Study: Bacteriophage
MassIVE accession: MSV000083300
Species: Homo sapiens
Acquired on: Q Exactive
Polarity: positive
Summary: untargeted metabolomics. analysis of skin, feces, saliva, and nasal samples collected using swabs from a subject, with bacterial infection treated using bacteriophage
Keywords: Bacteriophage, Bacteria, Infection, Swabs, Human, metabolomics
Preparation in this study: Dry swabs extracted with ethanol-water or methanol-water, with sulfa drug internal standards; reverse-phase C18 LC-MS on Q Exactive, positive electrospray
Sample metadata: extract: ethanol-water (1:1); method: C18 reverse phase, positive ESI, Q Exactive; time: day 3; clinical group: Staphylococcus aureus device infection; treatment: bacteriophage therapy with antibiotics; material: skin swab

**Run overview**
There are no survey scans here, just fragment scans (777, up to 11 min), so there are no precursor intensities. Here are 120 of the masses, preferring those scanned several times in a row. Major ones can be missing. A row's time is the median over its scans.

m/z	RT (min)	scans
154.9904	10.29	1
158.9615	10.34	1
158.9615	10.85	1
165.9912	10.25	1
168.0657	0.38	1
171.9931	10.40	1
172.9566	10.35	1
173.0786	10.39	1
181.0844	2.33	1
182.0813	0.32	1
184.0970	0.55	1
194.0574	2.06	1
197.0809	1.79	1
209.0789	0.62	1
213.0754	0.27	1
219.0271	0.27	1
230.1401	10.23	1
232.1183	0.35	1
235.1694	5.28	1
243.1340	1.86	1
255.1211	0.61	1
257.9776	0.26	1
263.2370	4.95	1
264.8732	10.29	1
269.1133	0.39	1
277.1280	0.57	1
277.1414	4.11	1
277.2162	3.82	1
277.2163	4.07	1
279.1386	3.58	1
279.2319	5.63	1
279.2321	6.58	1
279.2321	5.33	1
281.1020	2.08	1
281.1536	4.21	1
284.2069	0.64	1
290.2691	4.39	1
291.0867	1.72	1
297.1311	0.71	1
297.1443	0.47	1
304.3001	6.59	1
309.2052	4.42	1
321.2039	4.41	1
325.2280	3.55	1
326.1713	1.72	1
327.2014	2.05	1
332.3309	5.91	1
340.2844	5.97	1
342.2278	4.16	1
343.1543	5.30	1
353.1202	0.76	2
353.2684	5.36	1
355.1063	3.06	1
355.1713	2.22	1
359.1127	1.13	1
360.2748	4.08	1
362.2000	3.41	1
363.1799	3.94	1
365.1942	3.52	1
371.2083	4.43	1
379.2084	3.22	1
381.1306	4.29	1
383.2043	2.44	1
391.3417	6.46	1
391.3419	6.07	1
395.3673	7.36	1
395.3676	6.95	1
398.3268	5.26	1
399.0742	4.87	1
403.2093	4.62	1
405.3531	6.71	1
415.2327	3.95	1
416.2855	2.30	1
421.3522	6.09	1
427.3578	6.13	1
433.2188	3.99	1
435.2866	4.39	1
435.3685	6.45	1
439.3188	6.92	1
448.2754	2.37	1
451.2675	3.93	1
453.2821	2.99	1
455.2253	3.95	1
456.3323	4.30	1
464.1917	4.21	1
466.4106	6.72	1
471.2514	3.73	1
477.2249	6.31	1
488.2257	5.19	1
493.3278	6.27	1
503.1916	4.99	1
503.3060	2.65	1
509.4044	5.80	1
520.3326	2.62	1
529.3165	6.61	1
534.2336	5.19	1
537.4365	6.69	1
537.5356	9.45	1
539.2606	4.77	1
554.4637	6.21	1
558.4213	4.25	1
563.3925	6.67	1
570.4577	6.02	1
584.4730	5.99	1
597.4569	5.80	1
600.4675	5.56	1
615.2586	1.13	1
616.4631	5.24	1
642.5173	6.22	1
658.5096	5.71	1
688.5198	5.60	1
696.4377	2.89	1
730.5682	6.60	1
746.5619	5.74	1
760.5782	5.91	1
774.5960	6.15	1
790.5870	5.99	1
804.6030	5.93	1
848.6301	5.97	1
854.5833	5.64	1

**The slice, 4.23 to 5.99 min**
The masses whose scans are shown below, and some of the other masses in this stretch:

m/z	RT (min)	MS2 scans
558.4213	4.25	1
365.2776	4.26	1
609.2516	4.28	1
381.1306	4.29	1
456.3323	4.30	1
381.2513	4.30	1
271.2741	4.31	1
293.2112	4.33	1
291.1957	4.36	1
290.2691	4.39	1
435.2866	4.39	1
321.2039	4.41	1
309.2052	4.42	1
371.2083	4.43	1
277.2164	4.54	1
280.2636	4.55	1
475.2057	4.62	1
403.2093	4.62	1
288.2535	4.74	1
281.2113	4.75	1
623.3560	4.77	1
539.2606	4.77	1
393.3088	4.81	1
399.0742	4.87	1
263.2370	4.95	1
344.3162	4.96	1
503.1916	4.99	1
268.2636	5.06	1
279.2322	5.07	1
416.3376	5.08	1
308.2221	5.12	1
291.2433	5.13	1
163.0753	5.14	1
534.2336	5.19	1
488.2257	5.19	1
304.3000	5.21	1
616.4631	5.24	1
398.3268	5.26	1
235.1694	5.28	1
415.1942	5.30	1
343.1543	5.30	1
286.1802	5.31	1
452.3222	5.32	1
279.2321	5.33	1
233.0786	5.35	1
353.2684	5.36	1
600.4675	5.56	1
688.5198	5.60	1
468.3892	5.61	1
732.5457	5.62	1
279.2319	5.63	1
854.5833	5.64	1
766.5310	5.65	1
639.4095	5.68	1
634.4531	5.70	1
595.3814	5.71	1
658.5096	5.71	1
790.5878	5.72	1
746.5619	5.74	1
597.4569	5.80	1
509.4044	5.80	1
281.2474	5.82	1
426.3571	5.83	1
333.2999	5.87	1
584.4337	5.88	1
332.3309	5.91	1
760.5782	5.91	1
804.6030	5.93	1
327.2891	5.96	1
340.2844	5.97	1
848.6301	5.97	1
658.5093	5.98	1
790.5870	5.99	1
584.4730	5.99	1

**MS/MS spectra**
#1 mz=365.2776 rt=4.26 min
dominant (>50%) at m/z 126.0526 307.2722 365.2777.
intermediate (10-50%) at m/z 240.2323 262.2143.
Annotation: Lauramidopropyl betaine, CCCCCCCCCCCC(=O)NCCC[N+](C)(C)CC(=O)[O-] or a close isomer (C19H38N2O3, [M+Na]+). Likely class: Carboxylic acids and derivatives.
Peak assignments:
- 126.0526 = C4H9NNaO2+
- 240.2323 = C15H30NO+ (loss of C4H8NNaO2)
- 262.2143 = C15H29NNaO+ (loss of C4H9NO2)
- 307.2722 = C17H36N2NaO+ (loss of C2H2O2)
- 365.2777 = precursor

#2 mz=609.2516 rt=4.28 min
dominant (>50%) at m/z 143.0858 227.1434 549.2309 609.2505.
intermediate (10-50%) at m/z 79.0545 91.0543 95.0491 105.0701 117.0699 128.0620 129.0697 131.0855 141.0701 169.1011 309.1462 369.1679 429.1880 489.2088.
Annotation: Likely formula C28H42O13 ([M+Na]+, ion C28H42NaO13+).
Peak assignments:
- 79.0545 = C6H7+
- 91.0543 = C7H7+
- 95.0491 = C6H7O+
- 105.0701 = C8H9+
- 117.0699 = C9H9+
- 128.0620 = C10H8+•
- 129.0697 = C10H9+
- 131.0855 = C10H11+
- 141.0701 = C11H9+
- 143.0858 = C11H11+
- 169.1011 = C13H13+
- 227.1434 = C16H19O+
- 309.1462 = C18H22NaO3+
- 369.1679 = C20H26NaO5+
- 429.1880 = C22H30NaO7+ (loss of C6H12O6)
- 489.2088 = C24H34NaO9+ (loss of C4H8O4)
- 549.2309 = C26H38NaO11+ (loss of C2H4O2)
- 609.2505 = precursor

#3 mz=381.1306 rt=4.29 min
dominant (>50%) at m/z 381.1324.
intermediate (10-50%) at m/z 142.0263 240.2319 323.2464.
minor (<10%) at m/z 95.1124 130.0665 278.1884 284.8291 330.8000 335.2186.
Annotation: Ion formula probably C20H22NaO6+. A better scan would help confirm this.

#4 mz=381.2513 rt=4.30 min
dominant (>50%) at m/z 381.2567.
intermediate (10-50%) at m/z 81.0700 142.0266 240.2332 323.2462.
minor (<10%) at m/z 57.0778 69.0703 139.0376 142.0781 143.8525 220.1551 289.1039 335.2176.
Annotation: Comes out with scan 1, and together they fit one molecule, C19H38N2O3, as [M+Na]+ there and [M+K]+ here. From this scan alone: Mass differences fit C2H8NO4P to 240.2332. Low-mass fragments fit 81.0700 C6H9+, 69.0703 C5H9+.

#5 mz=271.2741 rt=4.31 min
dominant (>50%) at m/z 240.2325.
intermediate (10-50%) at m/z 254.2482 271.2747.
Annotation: Likely formula C16H34N2O ([M+H]+, ion C16H35N2O+).
Peak assignments:
- 240.2325 = C15H30NO+ (loss of CH5N)
- 254.2482 = C16H32NO+ (loss of NH3)
- 271.2747 = precursor

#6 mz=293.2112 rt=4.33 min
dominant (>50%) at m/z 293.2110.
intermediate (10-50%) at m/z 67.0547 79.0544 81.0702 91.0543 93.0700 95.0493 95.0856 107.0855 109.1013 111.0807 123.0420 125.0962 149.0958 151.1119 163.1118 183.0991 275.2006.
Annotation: The ion is C18H29O3+.
Peak assignments:
- 67.0547 = C5H7+
- 79.0544 = C6H7+
- 81.0702 = C6H9+
- 91.0543 = C7H7+
- 93.0700 = C7H9+
- 95.0493 = C6H7O+ (loss of C12H22O2)
- 95.0856 = C7H11+ (loss of C11H18O3)
- 107.0855 = C8H11+ (loss of C10H18O3)
- 109.1013 = C8H13+ (loss of C10H16O3)
- 111.0807 = C7H11O+ (loss of C11H18O2)
- 125.0962 = C8H13O+ (loss of C10H16O2)
- 149.0958 = C10H13O+ (loss of C8H16O2)
- 151.1119 = C10H15O+ (loss of C8H14O2)
- 163.1118 = C11H15O+ (loss of C7H14O2)
- 275.2006 = C18H27O2+ (loss of H2O)
- 293.2110 = precursor

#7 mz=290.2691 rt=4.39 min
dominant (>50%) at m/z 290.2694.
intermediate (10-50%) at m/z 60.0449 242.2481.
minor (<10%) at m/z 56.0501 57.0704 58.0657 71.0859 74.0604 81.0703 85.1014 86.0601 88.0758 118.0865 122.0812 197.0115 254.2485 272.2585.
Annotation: Likely formula C16H35NO3 ([M+H]+, ion C16H36NO3+). Likely class: Organonitrogen compounds.
Chance of each structure for C16H35NO3 [M+H]+:
- 49% N,N-bis(2-hydroxyethyl)dodecan-1-amine oxide, CCCCCCCCCCCC[N+]([O-])(CCO)CCO
- 51% other
Peak assignments:
- 56.0501 = C3H6N+
- 57.0704 = C4H9+
- 58.0657 = C3H8N+
- 60.0449 = C2H6NO+
- 71.0859 = C5H11+
- 74.0604 = C3H8NO+
- 86.0601 = C4H8NO+
- 88.0758 = C4H10NO+
- 118.0865 = C5H12NO2+ (loss of C11H24O)
- 122.0812 = C4H12NO3+ (loss of C12H24)
- 242.2481 = C15H32NO+ (loss of CH4O2)
- 254.2485 = C16H32NO+ (loss of 2 H2O)
- 272.2585 = C16H34NO2+ (loss of H2O)
- 290.2694 = precursor

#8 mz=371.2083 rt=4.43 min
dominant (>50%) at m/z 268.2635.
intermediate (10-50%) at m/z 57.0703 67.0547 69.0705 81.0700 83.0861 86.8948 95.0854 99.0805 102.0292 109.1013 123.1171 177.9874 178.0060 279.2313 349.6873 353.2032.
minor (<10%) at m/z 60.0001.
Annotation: Low-mass fragments fit 123.1171 C9H15+, 109.1013 C8H13+, 99.0805 C6H11O+, 95.0854 C7H11+, 83.0861 C6H11+, 81.0700 C6H9+, 67.0547 C5H7+, 57.0703 C4H9+.

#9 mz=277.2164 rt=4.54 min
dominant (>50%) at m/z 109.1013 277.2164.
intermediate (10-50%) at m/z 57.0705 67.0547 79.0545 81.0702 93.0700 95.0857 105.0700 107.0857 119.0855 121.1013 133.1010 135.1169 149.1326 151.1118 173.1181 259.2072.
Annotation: The ion is C18H29O2+.
Peak assignments:
- 57.0705 = C4H9+
- 67.0547 = C5H7+
- 79.0545 = C6H7+ (loss of C12H22O2)
- 81.0702 = C6H9+ (loss of C12H20O2)
- 93.0700 = C7H9+ (loss of C11H20O2)
- 95.0857 = C7H11+ (loss of C11H18O2)
- 105.0700 = C8H9+ (loss of C10H20O2)
- 107.0857 = C8H11+ (loss of C10H18O2)
- 109.1013 = C8H13+ (loss of C10H16O2)
- 119.0855 = C9H11+ (loss of C9H18O2)
- 121.1013 = C9H13+ (loss of C9H16O2)
- 133.1010 = C10H13+ (loss of C8H16O2)
- 135.1169 = C10H15+ (loss of C8H14O2)
- 149.1326 = C11H17+ (loss of C7H12O2)
- 151.1118 = C10H15O+ (loss of C8H14O)
- 277.2164 = precursor

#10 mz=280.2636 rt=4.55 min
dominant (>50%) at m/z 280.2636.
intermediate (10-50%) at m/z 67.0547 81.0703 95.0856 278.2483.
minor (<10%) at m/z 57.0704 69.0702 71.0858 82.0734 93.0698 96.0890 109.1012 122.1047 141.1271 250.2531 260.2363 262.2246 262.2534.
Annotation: The ion is C18H34NO+.
Peak assignments:
- 57.0704 = C4H9+
- 67.0547 = C5H7+
- 69.0702 = C5H9+
- 71.0858 = C5H11+
- 81.0703 = C6H9+ (loss of C12H25NO)
- 93.0698 = C7H9+ (loss of C11H25NO)
- 95.0856 = C7H11+ (loss of C11H23NO)
- 109.1012 = C8H13+ (loss of C10H21NO)
- 141.1271 = C9H17O+ (loss of C9H17N)
- 250.2531 = C17H32N+ (loss of CH2O)
- 262.2534 = C18H32N+ (loss of H2O)
- 280.2636 = precursor

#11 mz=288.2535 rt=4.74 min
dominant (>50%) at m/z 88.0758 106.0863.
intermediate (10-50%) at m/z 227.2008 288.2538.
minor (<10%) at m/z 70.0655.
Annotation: C16H33NO3, seen as [M+H]+. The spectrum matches Lauryl diethanolamide, CCCCCCCCCCCC(=O)N(CCO)CCO (MSI level 2). Chain isomers are possible. Compound class: Lipids and lipid-like molecules / Fatty Acyls.
Peak assignments:
- 70.0655 = C4H8N+
- 88.0758 = C4H10NO+
- 106.0863 = C4H12NO2+ (loss of C12H22O)
- 227.2008 = C14H27O2+ (loss of C2H7NO)
- 288.2538 = precursor

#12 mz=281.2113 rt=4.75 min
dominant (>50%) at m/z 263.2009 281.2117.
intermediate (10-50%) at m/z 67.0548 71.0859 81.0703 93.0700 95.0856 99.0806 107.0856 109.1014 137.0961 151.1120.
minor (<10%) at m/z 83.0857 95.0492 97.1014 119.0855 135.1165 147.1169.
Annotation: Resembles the [M+H]+ spectrum of FA 18:3;O (m/z 295.2268); the precursor differs by -CH2. So [M+H]+ of C17H28O3. Most simply one CH2 fewer (demethylated form or lower homolog), position undetermined. Treat the relationship as a lead only.
Peak assignments:
- 67.0548 = C5H7+
- 71.0859 = C5H11+
- 81.0703 = C6H9+
- 83.0857 = C6H11+ (loss of C11H18O3)
- 93.0700 = C7H9+ (loss of C10H20O3)
- 95.0492 = C6H7O+ (loss of C11H22O2)
- 95.0856 = C7H11+ (loss of C10H18O3)
- 97.1014 = C7H13+ (loss of C10H16O3)
- 99.0806 = C6H11O+ (loss of C11H18O2)
- 107.0856 = C8H11+ (loss of C9H18O3)
- 109.1014 = C8H13+ (loss of C9H16O3)
- 119.0855 = C9H11+ (loss of C8H18O3)
- 135.1165 = C10H15+ (loss of C7H14O3)
- 137.0961 = C9H13O+ (loss of C8H16O2)
- 147.1169 = C11H15+ (loss of C6H14O3)
- 151.1120 = C10H15O+ (loss of C7H14O2)
- 263.2009 = C17H27O2+ (loss of H2O)
- 281.2117 = precursor

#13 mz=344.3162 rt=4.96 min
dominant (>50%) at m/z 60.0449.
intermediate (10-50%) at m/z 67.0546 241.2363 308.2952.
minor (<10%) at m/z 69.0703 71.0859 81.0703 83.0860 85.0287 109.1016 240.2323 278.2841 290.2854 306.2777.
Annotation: Likely formula C20H41NO3 ([M+H]+, ion C20H42NO3+).
Peak assignments:
- 60.0449 = C2H6NO+
- 67.0546 = C5H7+
- 69.0703 = C5H9+
- 81.0703 = C6H9+
- 278.2841 = C19H36N+
- 308.2952 = C20H38NO+ (loss of 2 H2O)

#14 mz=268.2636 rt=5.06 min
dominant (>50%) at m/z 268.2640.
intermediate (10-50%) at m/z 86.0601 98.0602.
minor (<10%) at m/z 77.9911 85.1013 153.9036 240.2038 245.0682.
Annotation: Likely formula C17H33NO ([M+H]+, ion C17H34NO+).
Chance of each structure for C17H33NO [M+H]+:
- 41% 1-tridecylpyrrolidin-2-one, CCCCCCCCCCCCCN1CCCC1=O
- 59% other
Peak assignments:
- 85.1013 = C6H13+ (loss of C11H21NO)
- 86.0601 = C4H8NO+ (loss of C13H26)
- 98.0602 = C5H8NO+ (loss of C12H26)
- 268.2640 = precursor

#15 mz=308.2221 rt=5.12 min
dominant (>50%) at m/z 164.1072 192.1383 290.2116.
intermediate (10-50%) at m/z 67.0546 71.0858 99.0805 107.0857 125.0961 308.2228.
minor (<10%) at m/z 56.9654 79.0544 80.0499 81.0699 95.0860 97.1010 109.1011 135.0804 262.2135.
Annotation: Likely formula C18H29NO3 ([M+H]+, ion C18H30NO3+).
Peak assignments:
- 67.0546 = C5H7+
- 71.0858 = C5H11+
- 79.0544 = C6H7+
- 80.0499 = C5H6N+
- 81.0699 = C6H9+
- 95.0860 = C7H11+
- 97.1010 = C7H13+
- 99.0805 = C6H11O+
- 107.0857 = C8H11+
- 109.1011 = C8H13+ (loss of C10H17NO3)
- 125.0961 = C8H13O+ (loss of C10H17NO2)
- 135.0804 = C9H11O+ (loss of C9H19NO2)
- 164.1072 = C10H14NO+ (loss of C8H16O2)
- 192.1383 = C12H18NO+ (loss of C6H12O2)
- 290.2116 = C18H28NO2+ (loss of H2O)
- 308.2228 = precursor

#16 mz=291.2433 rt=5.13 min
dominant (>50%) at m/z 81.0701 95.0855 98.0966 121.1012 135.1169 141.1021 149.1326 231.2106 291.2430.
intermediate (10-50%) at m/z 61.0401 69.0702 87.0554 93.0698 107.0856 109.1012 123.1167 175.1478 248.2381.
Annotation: Ion formula probably C18H31N2O+.
Peak assignments:
- 69.0702 = C5H9+
- 81.0701 = C6H9+
- 87.0554 = C3H7N2O+
- 93.0698 = C7H9+ (loss of C11H22N2O)
- 95.0855 = C7H11+ (loss of C11H20N2O)
- 98.0966 = C6H12N+ (loss of C12H19NO)
- 107.0856 = C8H11+ (loss of C10H20N2O)
- 109.1012 = C8H13+ (loss of C10H18N2O)
- 121.1012 = C9H13+ (loss of C9H18N2O)
- 123.1167 = C9H15+ (loss of C9H16N2O)
- 135.1169 = C10H15+ (loss of C8H16N2O)
- 141.1021 = C7H13N2O+ (loss of C11H18)
- 149.1326 = C11H17+ (loss of C7H14N2O)
- 175.1478 = C13H19+ (loss of C5H12N2O)
- 231.2106 = C17H27+ (loss of CH4N2O)
- 248.2381 = C17H30N+ (loss of HNCO)
- 291.2430 = precursor

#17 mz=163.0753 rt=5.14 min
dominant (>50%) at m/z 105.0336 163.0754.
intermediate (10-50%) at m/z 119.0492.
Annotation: The ion is C10H11O2+.
Peak assignments:
- 105.0336 = C7H5O+ (loss of C3H6O)
- 119.0492 = C8H7O+ (loss of C2H4O)
- 163.0754 = precursor

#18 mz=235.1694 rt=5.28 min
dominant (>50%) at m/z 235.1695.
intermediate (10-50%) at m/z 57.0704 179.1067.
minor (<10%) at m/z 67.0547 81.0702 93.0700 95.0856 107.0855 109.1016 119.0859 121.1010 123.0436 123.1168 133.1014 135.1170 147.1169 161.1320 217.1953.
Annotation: Likely formula C15H22O2 ([M+H]+, ion C15H23O2+).
Chance of each structure for C15H22O2 [M+H]+:
- 22% 3,5-Ditert-butyl-4-hydroxybenzaldehyde, CC(C)(C)c1cc(C=O)cc(C(C)(C)C)c1O
- 13% 3,5-Di-tert-butylsalicylaldehyde, CC(C)(C)c1cc(C=O)c(O)c(C(C)(C)C)c1
- 4% 3,5-Di-tert-butylbenzoic acid, CC(C)(C)c1cc(C(=O)O)cc(C(C)(C)C)c1
- 61% other
Peak assignments:
- 57.0704 = C4H9+ (loss of C11H14O2)
- 67.0547 = C5H7+ (loss of C10H16O2)
- 81.0702 = C6H9+ (loss of C9H14O2)
- 93.0700 = C7H9+ (loss of C8H14O2)
- 95.0856 = C7H11+ (loss of C8H12O2)
- 107.0855 = C8H11+ (loss of C7H12O2)
- 109.1016 = C8H13+ (loss of C7H10O2)
- 119.0859 = C9H11+ (loss of C6H12O2)
- 121.1010 = C9H13+ (loss of C6H10O2)
- 123.0436 = C7H7O2+ (loss of C8H16)
- 123.1168 = C9H15+ (loss of C6H8O2)
- 133.1014 = C10H13+ (loss of C5H10O2)
- 135.1170 = C10H15+ (loss of C5H8O2)
- 147.1169 = C11H15+ (loss of C4H8O2)
- 161.1320 = C12H17+ (loss of C3H6O2)
- 179.1067 = C11H15O2+ (loss of C4H8)
- 235.1695 = precursor

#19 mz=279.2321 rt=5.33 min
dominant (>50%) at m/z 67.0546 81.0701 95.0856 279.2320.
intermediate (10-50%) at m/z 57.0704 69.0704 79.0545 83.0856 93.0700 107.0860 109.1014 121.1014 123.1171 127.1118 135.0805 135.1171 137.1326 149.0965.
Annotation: The ion is C18H31O2+.
Peak assignments:
- 57.0704 = C4H9+
- 67.0546 = C5H7+
- 69.0704 = C5H9+
- 79.0545 = C6H7+
- 81.0701 = C6H9+ (loss of C12H22O2)
- 83.0856 = C6H11+ (loss of C12H20O2)
- 93.0700 = C7H9+ (loss of C11H22O2)
- 95.0856 = C7H11+ (loss of C11H20O2)
- 107.0860 = C8H11+ (loss of C10H20O2)
- 109.1014 = C8H13+ (loss of C10H18O2)
- 121.1014 = C9H13+ (loss of C9H18O2)
- 123.1171 = C9H15+ (loss of C9H16O2)
- 127.1118 = C8H15O+ (loss of C10H16O)
- 135.0805 = C9H11O+ (loss of C9H20O)
- 135.1171 = C10H15+ (loss of C8H16O2)
- 137.1326 = C10H17+ (loss of C8H14O2)
- 149.0965 = C10H13O+ (loss of C8H18O)
- 279.2320 = precursor

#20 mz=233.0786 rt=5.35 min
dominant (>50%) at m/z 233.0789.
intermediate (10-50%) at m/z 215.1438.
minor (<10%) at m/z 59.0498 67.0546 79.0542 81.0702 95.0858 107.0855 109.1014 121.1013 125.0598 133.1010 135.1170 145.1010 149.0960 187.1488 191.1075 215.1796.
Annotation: Likely formula C11H14O4 ([M+Na]+, ion C11H14NaO4+).
Peak assignments:
- 59.0498 = C3H7O+ (loss of C8H7NaO3)
- 67.0546 = C5H7+ (loss of C6H7NaO4)
- 79.0542 = C6H7+ (loss of C5H7NaO4)
- 81.0702 = C6H9+ (loss of C5H5NaO4)
- 95.0858 = C7H11+ (loss of C4H3NaO4)
- 107.0855 = C8H11+ (loss of C3H3NaO4)
- 109.1014 = C8H13+ (loss of C3HNaO4)
- 121.1013 = C9H13+ (loss of C2HNaO4)
- 125.0598 = C7H9O2+ (loss of C4H5NaO2)
- 149.0960 = C10H13O+ (loss of CHNaO3)
- 233.0789 = precursor

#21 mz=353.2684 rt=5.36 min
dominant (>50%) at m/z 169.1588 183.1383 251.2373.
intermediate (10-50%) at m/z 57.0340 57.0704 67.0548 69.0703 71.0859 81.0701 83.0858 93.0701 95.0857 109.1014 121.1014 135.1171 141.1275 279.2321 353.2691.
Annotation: The ion is C21H37O4+.
Peak assignments:
- 57.0340 = C3H5O+
- 57.0704 = C4H9+
- 67.0548 = C5H7+
- 69.0703 = C5H9+
- 71.0859 = C5H11+
- 81.0701 = C6H9+
- 83.0858 = C6H11+
- 93.0701 = C7H9+
- 95.0857 = C7H11+
- 109.1014 = C8H13+
- 121.1014 = C9H13+
- 135.1171 = C10H15+
- 141.1275 = C9H17O+
- 169.1588 = C11H21O+ (loss of C10H16O3)
- 183.1383 = C11H19O2+ (loss of C10H18O2)
- 251.2373 = C17H31O+ (loss of C4H6O3)
- 279.2321 = C18H31O2+ (loss of C3H6O2)
- 353.2691 = precursor

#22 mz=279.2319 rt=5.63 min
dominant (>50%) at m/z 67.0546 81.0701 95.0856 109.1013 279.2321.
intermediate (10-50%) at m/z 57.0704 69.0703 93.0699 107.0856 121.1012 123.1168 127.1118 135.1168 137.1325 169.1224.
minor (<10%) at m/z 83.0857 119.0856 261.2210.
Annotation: The ion is C18H31O2+. Likely class: Fatty Acyls.
Peak assignments:
- 57.0704 = C4H9+
- 67.0546 = C5H7+
- 69.0703 = C5H9+
- 81.0701 = C6H9+ (loss of C12H22O2)
- 83.0857 = C6H11+ (loss of C12H20O2)
- 93.0699 = C7H9+ (loss of C11H22O2)
- 95.0856 = C7H11+ (loss of C11H20O2)
- 107.0856 = C8H11+ (loss of C10H20O2)
- 109.1013 = C8H13+ (loss of C10H18O2)
- 119.0856 = C9H11+ (loss of C9H20O2)
- 121.1012 = C9H13+ (loss of C9H18O2)
- 123.1168 = C9H15+ (loss of C9H16O2)
- 127.1118 = C8H15O+ (loss of C10H16O)
- 135.1168 = C10H15+ (loss of C8H16O2)
- 137.1325 = C10H17+ (loss of C8H14O2)
- 169.1224 = C10H17O2+ (loss of C8H14)
- 261.2210 = C18H29O+ (loss of H2O)
- 279.2321 = precursor

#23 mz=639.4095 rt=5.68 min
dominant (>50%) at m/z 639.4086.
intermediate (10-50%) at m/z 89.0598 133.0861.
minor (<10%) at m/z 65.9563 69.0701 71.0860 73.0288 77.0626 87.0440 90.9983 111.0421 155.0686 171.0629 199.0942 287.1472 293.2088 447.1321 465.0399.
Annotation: Likely Nonoxynol-9, CCCCCCCCCc1ccc(OCCOCCOCCOCCOCCOCCOCCOCCOCCO)cc1 (C33H60O10, [M+Na]+).
Chance of each structure for C33H60O10 [M+Na]+:
- 77% Nonoxynol-9, CCCCCCCCCc1ccc(OCCOCCOCCOCCOCCOCCOCCOCCOCCO)cc1
- 23% other
Peak assignments:
- 69.0701 = C5H9+
- 71.0860 = C5H11+ (piece *CCCCC)
- 73.0288 = C3H5O2+
- 87.0440 = C4H7O2+
- 89.0598 = C4H9O2+ (piece *CCOCCO)
- 111.0421 = C4H8NaO2+
- 133.0861 = C6H13O3+ (piece *CCOCCOCCO)
- 155.0686 = C6H12NaO3+
- 171.0629 = C6H12NaO4+
- 199.0942 = C8H16NaO4+
- 287.1472 = C12H24NaO6+
- 293.2088 = C16H30NaO3+
- 639.4086 = precursor

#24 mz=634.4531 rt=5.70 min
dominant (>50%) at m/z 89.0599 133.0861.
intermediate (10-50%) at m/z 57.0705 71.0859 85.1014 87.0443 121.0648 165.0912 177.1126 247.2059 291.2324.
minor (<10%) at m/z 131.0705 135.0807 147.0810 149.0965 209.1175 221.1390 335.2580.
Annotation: Appears at about the same time as scan 23, and together they fit one molecule, C33H60O10, as [M+Na]+ there and [M+NH4]+ here. [M+NH4]+ of Nonoxynol-9 (C33H60O10); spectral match. CCCCCCCCCc1ccc(OCCOCCOCCOCCOCCOCCOCCOCCOCCO)cc1. (Phenol ethers).
Peak assignments:
- 57.0705 = C4H9+ (piece *CCCC)
- 71.0859 = C5H11+ (piece *CCCCC)
- 85.1014 = C6H13+ (piece *CCCCCC)
- 87.0443 = C4H7O2+
- 89.0599 = C4H9O2+ (piece *CCOCCO)
- 121.0648 = C8H9O+
- 131.0705 = C6H11O3+
- 133.0861 = C6H13O3+ (piece *CCOCCOCCO)
- 135.0807 = C9H11O+
- 147.0810 = C10H11O+
- 149.0965 = C10H13O+
- 165.0912 = C10H13O2+
- 177.1126 = C8H17O4+ (piece *CCOCCOCCOCCO)
- 209.1175 = C12H17O3+
- 221.1390 = C10H21O5+ (piece *CCOCCOCCOCCOCCO)
- 247.2059 = C17H27O+ (piece *CCOc1ccc(CCCCCCCCC)cc1)
- 291.2324 = C19H31O2+ (piece *CCOCCOc1ccc(CCCCCCCCC)cc1)
- 335.2580 = C21H35O3+ (piece *CCOCCOCCOc1ccc(CCCCCCCCC)cc1)

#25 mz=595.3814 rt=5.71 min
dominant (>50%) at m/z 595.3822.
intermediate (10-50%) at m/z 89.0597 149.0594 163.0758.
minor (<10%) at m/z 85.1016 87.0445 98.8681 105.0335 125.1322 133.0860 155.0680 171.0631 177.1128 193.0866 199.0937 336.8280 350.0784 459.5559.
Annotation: Ion formula probably C31H56NaO9+.
Chance of each structure for C31H56O9 [M+Na]+:
- 20% CCCCCCC(C)(C)c1ccc(OCCOCCOCCOCCOCCOCCOCCOCCO)cc1
- 4% CCCCCCCCCc1ccc(OCCOCCOCCOCCOCCOCCOCCOCCO)cc1
- 3% CCC(C)(C)CC(C)(C)c1ccc(OCCOCCOCCOCCOCCOCCOCCOCCO)cc1 (in silico)
- 73% other
Peak assignments:
- 85.1016 = C6H13+
- 87.0445 = C4H7O2+
- 105.0335 = C7H5O+
- 125.1322 = C9H17+
- 149.0594 = C9H9O2+
- 155.0680 = C6H12NaO3+
- 163.0758 = C10H11O2+
- 171.0631 = C6H12NaO4+
- 193.0866 = C11H13O3+
- 199.0937 = C8H16NaO4+
- 595.3822 = precursor

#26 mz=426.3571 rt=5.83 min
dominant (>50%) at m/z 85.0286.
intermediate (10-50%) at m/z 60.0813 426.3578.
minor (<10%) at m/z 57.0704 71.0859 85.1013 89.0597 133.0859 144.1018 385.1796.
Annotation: The ion is C25H48NO4+. Likely class: Fatty Acyls.
Peak assignments:
- 57.0704 = C4H9+
- 60.0813 = C3H10N+
- 71.0859 = C5H11+
- 85.0286 = C4H5O2+
- 426.3578 = precursor

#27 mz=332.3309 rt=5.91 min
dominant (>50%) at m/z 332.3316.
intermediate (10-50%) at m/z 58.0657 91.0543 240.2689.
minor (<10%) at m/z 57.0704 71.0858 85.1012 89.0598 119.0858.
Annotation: Benzyl-dimethyl-tetradecylammonium, CCCCCCCCCCCCCC[N+](C)(C)Cc1ccccc1 or a close isomer (C23H42N, [M]+). Likely class: Benzene and substituted derivatives.
Peak assignments:
- 57.0704 = C4H9+
- 58.0657 = C3H8N+
- 71.0858 = C5H11+
- 85.1012 = C6H13+
- 91.0543 = C7H7+
- 119.0858 = C9H11+
- 240.2689 = C16H34N+ (loss of C7H8)
- 332.3316 = precursor

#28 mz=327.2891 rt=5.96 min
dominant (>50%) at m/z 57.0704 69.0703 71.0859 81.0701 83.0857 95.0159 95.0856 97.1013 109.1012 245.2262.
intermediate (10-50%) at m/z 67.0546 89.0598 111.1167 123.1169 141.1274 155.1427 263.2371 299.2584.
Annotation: The ion is C20H39O3+.
Chance of each structure for C20H38O3 [M+H]+:
- 5% ethyl 8-(3-octyloxiran-2-yl)octanoate, CCCCCCCCC1OC1CCCCCCCC(=O)OCC
- 95% other
Peak assignments:
- 57.0704 = C4H9+
- 67.0546 = C5H7+
- 69.0703 = C5H9+
- 71.0859 = C5H11+
- 81.0701 = C6H9+
- 83.0857 = C6H11+
- 95.0856 = C7H11+
- 97.1013 = C7H13+
- 109.1012 = C8H13+
- 111.1167 = C8H15+
- 123.1169 = C9H15+
- 141.1274 = C9H17O+ (loss of C11H22O2)
- 155.1427 = C10H19O+ (loss of C10H20O2)
- 245.2262 = C18H29+
- 263.2371 = C18H31O+
- 299.2584 = C18H35O3+ (loss of C2H4)

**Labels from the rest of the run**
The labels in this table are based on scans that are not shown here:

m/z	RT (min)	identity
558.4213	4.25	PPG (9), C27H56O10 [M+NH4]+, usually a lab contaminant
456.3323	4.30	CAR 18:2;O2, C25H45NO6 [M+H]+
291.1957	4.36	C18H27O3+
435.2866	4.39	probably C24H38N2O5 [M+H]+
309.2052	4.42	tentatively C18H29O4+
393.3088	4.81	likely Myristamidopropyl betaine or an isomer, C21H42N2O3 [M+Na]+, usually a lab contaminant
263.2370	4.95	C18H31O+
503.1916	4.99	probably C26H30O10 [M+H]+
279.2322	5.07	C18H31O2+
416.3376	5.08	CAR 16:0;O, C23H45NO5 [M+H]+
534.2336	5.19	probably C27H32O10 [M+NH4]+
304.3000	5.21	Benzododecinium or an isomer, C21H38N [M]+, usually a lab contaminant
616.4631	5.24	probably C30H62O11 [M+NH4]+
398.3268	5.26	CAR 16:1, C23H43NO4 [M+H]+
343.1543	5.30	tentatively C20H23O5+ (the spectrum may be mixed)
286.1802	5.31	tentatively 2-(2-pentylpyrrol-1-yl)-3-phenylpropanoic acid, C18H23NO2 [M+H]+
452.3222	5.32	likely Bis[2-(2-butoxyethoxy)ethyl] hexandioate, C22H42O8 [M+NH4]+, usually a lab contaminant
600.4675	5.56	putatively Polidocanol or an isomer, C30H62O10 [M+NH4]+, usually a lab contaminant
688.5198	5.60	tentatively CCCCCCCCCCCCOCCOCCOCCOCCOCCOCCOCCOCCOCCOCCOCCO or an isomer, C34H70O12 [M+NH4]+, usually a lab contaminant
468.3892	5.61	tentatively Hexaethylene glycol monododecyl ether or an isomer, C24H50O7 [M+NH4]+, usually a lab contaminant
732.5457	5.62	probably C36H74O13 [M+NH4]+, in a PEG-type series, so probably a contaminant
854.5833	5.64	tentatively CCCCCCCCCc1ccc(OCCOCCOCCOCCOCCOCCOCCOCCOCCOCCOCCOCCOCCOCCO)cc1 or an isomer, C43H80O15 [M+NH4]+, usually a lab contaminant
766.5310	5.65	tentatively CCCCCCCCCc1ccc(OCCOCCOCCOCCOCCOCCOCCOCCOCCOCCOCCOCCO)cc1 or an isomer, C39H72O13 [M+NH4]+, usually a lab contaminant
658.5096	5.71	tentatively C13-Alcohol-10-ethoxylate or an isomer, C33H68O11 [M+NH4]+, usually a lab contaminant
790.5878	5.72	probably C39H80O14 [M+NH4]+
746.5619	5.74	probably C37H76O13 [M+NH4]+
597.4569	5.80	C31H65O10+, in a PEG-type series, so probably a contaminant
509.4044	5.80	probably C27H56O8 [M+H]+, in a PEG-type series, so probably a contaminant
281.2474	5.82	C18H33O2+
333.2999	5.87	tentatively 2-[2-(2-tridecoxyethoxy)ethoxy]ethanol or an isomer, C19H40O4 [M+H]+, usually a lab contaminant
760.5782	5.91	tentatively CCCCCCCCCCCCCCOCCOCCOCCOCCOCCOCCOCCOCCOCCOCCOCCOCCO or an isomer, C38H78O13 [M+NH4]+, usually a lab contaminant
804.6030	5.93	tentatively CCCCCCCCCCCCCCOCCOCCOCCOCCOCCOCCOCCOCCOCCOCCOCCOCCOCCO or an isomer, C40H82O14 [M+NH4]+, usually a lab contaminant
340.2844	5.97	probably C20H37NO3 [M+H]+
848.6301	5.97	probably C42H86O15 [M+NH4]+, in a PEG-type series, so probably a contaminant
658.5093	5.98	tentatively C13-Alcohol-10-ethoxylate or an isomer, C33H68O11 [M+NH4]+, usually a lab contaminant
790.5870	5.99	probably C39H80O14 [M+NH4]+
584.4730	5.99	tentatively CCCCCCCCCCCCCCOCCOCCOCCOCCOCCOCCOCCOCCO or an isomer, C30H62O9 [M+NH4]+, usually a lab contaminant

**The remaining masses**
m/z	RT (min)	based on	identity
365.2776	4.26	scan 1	Lauramidopropyl betaine or an isomer, C19H38N2O3 [M+Na]+, usually a lab contaminant
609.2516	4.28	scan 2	probably C28H42O13 [M+Na]+
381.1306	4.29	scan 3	tentatively C20H22NaO6+
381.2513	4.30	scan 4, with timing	probably [M+K]+ of the molecule that gives 365.2776 (Lauramidopropyl betaine or an isomer), usually a lab contaminant
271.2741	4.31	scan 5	probably C16H34N2O [M+H]+
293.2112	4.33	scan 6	C18H29O3+
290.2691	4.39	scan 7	probably C16H35NO3 [M+H]+
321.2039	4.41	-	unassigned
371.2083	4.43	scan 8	unassigned
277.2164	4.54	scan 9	C18H29O2+
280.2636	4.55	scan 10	C18H34NO+
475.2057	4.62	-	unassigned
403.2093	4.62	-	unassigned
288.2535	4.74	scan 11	putatively Lauryl diethanolamide or an isomer, C16H33NO3 [M+H]+, usually a lab contaminant
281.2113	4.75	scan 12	probably C17H28O3 [M+H]+
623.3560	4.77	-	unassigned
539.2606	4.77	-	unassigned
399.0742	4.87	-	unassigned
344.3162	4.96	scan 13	probably C20H41NO3 [M+H]+
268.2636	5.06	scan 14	probably C17H33NO [M+H]+
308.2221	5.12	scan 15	probably C18H29NO3 [M+H]+
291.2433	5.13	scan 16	tentatively C18H31N2O+
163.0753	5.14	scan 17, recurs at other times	C10H11O2+ (perhaps background, or a peak's tail)
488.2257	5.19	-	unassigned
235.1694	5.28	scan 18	probably C15H22O2 [M+H]+
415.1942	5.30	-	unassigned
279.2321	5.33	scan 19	C18H31O2+
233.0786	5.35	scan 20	probably C11H14O4 [M+Na]+
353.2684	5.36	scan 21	C21H37O4+
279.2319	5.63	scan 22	C18H31O2+
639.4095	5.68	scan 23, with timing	probably [M+Na]+ of the molecule that gives 634.4531 (putatively Nonoxynol-9), usually a lab contaminant
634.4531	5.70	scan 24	putatively Nonoxynol-9, C33H60O10 [M+NH4]+, usually a lab contaminant
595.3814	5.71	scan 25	tentatively C31H56NaO9+
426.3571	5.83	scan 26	C25H48NO4+
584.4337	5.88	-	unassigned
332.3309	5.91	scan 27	Benzyl-dimethyl-tetradecylammonium or an isomer, C23H42N [M]+, usually a lab contaminant
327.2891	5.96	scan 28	C20H39O3+

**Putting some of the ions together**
- At 4.26 min, 2 masses probably come from one molecule, Lauramidopropyl betaine or an isomer (C19H38N2O3), usually a lab contaminant: 365.2776 [M+Na]+ and 381.2513 [M+K]+.
- At 5.70 min, 2 masses probably come from one molecule, putatively Nonoxynol-9 (C33H60O10), usually a lab contaminant: 634.4531 [M+NH4]+ and 639.4095 [M+Na]+.